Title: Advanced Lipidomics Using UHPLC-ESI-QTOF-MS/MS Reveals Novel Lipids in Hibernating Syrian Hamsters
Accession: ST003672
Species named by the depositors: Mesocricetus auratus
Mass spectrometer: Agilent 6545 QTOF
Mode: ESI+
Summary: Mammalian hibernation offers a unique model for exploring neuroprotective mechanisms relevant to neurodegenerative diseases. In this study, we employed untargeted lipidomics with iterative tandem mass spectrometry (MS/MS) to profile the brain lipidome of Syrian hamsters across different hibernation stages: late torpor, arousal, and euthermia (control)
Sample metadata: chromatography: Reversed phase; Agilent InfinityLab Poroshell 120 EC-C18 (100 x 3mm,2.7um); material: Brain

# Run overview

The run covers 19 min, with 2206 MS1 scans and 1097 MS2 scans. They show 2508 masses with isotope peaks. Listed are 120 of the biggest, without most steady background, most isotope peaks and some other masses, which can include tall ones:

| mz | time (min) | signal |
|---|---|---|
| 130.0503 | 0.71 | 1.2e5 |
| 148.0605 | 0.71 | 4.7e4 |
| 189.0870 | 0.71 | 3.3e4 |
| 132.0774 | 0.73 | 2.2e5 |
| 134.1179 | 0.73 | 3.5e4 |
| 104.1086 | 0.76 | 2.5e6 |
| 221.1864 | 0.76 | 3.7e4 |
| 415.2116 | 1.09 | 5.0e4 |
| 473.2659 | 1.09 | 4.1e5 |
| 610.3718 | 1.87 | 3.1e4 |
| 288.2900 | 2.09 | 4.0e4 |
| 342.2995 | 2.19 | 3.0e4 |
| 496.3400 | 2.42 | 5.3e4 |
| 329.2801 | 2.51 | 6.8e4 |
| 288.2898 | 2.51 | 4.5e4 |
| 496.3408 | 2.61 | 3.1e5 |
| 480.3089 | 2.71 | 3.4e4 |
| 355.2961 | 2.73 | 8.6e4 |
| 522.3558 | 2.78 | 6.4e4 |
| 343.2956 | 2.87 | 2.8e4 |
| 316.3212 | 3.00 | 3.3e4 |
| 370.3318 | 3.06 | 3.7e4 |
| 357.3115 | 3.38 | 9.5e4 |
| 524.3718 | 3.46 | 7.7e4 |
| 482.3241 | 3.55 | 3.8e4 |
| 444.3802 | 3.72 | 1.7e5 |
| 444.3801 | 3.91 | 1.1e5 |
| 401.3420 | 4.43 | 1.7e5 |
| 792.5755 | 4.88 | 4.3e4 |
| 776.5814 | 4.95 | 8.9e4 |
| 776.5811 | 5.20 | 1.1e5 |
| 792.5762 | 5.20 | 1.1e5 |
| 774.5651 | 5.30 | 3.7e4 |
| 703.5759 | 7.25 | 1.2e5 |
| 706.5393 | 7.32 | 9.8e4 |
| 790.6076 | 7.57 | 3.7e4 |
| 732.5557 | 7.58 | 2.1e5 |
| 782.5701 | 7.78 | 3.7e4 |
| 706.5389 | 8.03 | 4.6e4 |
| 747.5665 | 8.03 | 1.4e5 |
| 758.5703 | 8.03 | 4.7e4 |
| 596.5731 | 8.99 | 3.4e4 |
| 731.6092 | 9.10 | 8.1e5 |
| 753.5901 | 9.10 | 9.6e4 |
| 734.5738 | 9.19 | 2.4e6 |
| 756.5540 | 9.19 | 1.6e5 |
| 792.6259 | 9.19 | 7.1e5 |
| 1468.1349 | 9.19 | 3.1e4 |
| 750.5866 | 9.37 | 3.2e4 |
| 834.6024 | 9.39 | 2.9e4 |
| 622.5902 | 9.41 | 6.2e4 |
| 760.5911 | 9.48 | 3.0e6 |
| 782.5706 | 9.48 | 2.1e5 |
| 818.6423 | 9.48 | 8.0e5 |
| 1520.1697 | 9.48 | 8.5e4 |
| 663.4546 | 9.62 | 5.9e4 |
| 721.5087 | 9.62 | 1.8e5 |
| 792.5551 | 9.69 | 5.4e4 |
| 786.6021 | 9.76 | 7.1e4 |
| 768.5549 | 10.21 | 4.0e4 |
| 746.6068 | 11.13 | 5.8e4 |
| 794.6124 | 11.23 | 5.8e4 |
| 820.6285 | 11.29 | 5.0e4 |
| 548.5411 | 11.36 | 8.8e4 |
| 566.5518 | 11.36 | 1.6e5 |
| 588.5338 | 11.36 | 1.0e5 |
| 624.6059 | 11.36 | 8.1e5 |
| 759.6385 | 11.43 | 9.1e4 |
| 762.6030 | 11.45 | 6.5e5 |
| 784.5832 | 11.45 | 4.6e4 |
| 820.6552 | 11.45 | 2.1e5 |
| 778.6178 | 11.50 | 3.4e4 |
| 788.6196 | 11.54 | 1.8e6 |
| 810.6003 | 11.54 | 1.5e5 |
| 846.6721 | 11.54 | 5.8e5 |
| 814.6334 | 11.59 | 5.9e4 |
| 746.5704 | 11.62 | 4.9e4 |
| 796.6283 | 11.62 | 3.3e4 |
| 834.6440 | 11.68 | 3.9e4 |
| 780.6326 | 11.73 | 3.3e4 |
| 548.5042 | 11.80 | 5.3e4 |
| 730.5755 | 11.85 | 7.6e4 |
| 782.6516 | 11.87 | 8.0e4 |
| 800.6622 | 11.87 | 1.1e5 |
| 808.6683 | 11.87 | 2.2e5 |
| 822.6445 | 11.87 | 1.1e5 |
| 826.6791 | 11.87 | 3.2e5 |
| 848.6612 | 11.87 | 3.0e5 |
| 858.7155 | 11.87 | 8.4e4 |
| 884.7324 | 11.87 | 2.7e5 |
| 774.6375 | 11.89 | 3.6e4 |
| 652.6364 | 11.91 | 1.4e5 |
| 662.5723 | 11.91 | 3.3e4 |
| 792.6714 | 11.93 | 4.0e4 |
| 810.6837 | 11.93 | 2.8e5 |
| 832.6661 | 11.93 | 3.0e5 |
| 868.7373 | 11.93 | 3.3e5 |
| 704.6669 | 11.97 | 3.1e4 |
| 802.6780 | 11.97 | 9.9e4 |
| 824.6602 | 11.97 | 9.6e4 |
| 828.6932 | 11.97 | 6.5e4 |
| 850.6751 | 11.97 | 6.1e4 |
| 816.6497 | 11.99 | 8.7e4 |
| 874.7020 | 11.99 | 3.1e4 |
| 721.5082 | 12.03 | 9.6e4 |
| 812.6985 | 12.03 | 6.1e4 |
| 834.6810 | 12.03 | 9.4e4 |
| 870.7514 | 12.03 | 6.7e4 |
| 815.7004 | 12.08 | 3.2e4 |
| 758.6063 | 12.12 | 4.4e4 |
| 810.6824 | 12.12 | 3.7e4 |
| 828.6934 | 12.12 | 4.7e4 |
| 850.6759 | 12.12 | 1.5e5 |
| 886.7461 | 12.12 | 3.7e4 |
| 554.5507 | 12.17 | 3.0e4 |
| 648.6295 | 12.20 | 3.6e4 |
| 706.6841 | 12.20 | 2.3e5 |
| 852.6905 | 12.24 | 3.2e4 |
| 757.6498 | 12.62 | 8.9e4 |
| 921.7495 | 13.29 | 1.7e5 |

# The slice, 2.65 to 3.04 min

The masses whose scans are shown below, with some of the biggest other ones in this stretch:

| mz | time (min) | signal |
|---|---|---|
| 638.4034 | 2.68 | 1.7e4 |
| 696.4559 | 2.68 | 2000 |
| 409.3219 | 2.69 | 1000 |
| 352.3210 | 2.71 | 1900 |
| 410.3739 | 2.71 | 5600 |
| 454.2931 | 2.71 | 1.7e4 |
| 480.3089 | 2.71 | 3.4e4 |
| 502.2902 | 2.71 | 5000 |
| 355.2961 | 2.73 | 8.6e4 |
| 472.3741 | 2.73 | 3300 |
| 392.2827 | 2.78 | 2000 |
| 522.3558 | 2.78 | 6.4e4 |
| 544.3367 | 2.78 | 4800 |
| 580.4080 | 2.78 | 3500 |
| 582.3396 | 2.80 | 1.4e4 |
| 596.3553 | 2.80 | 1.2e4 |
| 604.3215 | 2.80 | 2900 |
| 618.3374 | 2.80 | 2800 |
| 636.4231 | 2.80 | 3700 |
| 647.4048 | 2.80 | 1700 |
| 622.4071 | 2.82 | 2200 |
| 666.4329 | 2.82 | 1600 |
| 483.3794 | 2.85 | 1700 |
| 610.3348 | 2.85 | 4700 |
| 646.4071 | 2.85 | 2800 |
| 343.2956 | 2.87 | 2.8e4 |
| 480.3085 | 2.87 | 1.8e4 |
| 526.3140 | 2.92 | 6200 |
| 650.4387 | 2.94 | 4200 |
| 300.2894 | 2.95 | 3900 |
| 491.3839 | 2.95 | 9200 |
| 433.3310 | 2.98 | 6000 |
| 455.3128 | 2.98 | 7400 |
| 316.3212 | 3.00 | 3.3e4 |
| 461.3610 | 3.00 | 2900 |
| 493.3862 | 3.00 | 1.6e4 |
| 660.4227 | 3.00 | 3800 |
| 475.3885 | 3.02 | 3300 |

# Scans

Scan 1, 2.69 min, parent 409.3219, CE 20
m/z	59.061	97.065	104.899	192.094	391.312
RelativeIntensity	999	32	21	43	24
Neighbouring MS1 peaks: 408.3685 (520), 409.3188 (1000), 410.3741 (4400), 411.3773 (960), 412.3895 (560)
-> Fragments with one fitting formula: 59.061 C2H7N2+. Ranked ion formulas (unconfirmed): C27H41N2O+, score 0.82. Top candidate: [M+H]+ of C27H40N2O.

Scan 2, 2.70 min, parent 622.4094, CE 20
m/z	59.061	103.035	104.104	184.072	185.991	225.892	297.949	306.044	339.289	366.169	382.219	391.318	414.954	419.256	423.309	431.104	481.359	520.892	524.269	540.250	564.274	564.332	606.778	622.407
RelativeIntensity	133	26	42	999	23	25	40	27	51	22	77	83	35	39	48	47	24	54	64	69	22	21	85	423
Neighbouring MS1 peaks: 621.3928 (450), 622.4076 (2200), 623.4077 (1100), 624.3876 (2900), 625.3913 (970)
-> Tentatively the lipid PC 23:1;O (C31H60NO9P, [M+H]+). A better scan would help confirm this.
Assigned peaks:
622.407 C31H61NO9P+ precursor
423.309 C25H43O5+
391.318 C25H43O3+
339.289 C21H39O3+
184.072 C5H15NO4P+

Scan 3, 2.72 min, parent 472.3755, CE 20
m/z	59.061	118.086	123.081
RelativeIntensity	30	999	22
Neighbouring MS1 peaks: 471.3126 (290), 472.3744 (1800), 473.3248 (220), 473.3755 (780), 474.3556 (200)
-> Fragments with one fitting formula: 118.086 C5H12NO2+. Ranked ion formulas (unconfirmed): C25H50N3O5+, score 0.34.

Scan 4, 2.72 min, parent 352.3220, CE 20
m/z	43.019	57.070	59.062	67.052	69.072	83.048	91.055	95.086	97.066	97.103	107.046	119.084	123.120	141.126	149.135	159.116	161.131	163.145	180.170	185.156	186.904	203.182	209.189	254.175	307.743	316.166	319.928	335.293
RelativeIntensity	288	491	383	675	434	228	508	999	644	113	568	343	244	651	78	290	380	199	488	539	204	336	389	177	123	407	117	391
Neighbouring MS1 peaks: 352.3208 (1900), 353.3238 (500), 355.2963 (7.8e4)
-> Losses from the precursor: NH3 to 335.293. Fragments with one fitting formula: 95.086 C7H11+, 59.062 C2H7N2+, 57.070 C4H9+, 43.019 C2H3O+.

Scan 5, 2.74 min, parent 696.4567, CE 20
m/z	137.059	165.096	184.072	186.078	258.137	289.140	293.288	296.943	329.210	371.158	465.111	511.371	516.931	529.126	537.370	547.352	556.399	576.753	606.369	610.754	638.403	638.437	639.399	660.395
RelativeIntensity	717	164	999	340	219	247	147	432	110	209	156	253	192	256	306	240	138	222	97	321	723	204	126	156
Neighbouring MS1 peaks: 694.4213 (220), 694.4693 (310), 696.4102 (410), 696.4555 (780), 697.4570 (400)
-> PC 30:5, C38H66NO8P, [M+H]+; phosphatidylcholine by its class-specific fragments.
Assigned peaks:
639.399 C35H60O8P+ (C3H7N lost)
547.352 C32H52O5P+
537.370 C31H54O5P+
511.371 C26H56O7P+
184.072 C5H15NO4P+
137.059 C8H9O2+

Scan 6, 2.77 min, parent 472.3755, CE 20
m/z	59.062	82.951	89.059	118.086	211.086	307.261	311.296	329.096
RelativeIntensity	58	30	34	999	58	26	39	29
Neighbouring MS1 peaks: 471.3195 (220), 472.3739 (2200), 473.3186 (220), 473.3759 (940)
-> Fragments with one fitting formula: 118.086 C5H12NO2+, 59.062 C2H7N2+. Ranked ion formulas (unconfirmed): C25H50N3O5+, score 0.42.

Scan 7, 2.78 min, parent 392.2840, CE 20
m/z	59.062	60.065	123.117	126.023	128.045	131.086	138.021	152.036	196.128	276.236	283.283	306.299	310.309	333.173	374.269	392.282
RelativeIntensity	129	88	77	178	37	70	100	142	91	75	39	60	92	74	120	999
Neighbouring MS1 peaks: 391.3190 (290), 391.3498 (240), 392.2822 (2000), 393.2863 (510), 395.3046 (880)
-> [M+H]+ of C20H41NO4S; a weak lead is Tau-C18:0, CCCCCCCCCCCCCCCCCC(=O)NCCS(=O)(=O)O or something close to it.
Assigned peaks:
392.282 C20H42NO4S+ precursor
374.269 C20H40NO3S+ (H2O lost)
310.309 C20H40NO+ (H2O3S lost)
276.236 C15H34NOS+
152.036 C4H10NO3S+
138.021 C3H8NO3S+
131.086 C10H11+
126.023 C2H8NO3S+
123.117 C9H15+

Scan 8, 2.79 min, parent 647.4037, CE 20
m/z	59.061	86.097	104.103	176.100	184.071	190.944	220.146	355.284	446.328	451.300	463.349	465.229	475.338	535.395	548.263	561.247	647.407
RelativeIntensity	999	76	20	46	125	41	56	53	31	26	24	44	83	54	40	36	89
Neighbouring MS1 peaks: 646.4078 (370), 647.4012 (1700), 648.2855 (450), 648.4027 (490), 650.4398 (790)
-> Fragments with one fitting formula: 86.097 C5H12N+, 59.061 C2H7N2+.

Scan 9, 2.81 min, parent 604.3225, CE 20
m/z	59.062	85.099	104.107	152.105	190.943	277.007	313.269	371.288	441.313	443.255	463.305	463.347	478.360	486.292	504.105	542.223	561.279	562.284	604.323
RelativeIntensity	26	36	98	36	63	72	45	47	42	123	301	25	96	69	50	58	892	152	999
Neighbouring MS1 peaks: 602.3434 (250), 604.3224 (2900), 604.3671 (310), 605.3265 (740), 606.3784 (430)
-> Losses from the precursor: C2H8NO4P to 463.305. Fragments with one fitting formula: 104.107 C5H14NO+.

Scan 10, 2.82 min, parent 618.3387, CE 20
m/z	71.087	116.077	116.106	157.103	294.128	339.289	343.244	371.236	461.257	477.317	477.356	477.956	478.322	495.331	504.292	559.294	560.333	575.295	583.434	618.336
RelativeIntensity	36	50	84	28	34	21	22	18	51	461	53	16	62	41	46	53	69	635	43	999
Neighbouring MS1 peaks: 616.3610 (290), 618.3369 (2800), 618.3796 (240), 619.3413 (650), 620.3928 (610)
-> Losses from the precursor: C2H8NO4P to 477.317. Fragments with one fitting formula: 71.087 C5H11+.

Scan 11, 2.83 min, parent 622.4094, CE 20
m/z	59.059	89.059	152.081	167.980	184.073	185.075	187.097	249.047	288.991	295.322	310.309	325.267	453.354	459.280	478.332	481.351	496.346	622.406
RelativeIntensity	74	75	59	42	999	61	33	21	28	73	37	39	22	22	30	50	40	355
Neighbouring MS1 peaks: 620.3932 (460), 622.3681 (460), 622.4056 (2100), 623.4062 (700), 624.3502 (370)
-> Probably PC 23:1;O, C31H60NO9P, as [M+H]+.
Assigned peaks:
622.406 C31H61NO9P+ precursor
481.351 C28H49O6+
184.073 C5H15NO4P+

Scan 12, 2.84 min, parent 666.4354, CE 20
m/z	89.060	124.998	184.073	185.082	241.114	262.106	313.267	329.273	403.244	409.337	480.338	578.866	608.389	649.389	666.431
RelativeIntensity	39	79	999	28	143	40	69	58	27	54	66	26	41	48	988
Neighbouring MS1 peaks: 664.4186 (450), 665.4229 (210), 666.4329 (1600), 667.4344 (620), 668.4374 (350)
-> Probably PC 25:1;O2, C33H64NO10P, as [M+H]+.
Assigned peaks:
666.431 C33H65NO10P+ precursor
608.389 C30H59NO9P+ (C3H6O lost)
184.073 C5H15NO4P+

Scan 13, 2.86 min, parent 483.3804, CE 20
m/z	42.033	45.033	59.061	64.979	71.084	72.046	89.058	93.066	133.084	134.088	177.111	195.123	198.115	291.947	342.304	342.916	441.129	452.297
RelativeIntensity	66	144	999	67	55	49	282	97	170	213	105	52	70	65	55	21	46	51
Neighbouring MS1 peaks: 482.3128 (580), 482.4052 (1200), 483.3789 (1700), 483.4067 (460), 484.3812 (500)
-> Fragments with one fitting formula: 89.058 C4H9O2+, 71.084 C5H11+, 59.061 C2H7N2+, 45.033 C2H5O+, 42.033 C2H4N+. Often a marker: 89.058 (polyethylene glycol unit); isomers are possible.

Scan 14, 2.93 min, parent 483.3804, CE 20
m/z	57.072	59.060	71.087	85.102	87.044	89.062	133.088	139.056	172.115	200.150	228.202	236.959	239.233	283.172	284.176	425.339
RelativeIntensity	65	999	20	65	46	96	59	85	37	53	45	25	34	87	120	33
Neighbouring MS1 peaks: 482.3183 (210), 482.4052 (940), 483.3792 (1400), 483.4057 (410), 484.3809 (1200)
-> Fragments with one fitting formula: 85.102 C6H13+, 59.060 C2H7N2+.

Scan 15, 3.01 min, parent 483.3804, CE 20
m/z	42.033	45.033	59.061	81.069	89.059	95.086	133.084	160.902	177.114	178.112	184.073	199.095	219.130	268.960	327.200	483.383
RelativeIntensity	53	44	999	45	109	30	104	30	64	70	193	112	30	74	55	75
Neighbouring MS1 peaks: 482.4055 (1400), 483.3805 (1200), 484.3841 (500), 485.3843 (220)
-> Fragments with one fitting formula: 89.059 C4H9O2+, 59.061 C2H7N2+, 42.033 C2H4N+.

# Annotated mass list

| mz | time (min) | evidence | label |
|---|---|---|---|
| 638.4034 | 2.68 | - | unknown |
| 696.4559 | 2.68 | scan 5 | PC 30:5, C38H66NO8P [M+H]+ |
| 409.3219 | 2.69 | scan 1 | unknown |
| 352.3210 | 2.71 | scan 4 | unknown |
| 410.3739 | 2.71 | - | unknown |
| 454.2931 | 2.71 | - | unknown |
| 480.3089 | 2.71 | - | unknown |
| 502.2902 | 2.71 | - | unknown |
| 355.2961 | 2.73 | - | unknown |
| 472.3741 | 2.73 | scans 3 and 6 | unknown |
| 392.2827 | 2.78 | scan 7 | tentatively Tau-C18:0 or an isomer, C20H41NO4S [M+H]+ |
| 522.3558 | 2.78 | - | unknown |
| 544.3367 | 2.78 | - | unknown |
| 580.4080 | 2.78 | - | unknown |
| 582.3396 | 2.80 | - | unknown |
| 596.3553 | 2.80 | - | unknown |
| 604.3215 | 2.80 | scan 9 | unknown |
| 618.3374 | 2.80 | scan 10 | unknown |
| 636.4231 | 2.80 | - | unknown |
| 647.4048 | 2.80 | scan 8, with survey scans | probably an isotope peak of 646.4071 |
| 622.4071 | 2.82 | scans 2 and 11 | likely PC 23:1;O, C31H60NO9P [M+H]+ |
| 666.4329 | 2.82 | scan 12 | likely PC 25:1;O2, C33H64NO10P [M+H]+ |
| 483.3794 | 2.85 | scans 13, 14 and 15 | unknown |
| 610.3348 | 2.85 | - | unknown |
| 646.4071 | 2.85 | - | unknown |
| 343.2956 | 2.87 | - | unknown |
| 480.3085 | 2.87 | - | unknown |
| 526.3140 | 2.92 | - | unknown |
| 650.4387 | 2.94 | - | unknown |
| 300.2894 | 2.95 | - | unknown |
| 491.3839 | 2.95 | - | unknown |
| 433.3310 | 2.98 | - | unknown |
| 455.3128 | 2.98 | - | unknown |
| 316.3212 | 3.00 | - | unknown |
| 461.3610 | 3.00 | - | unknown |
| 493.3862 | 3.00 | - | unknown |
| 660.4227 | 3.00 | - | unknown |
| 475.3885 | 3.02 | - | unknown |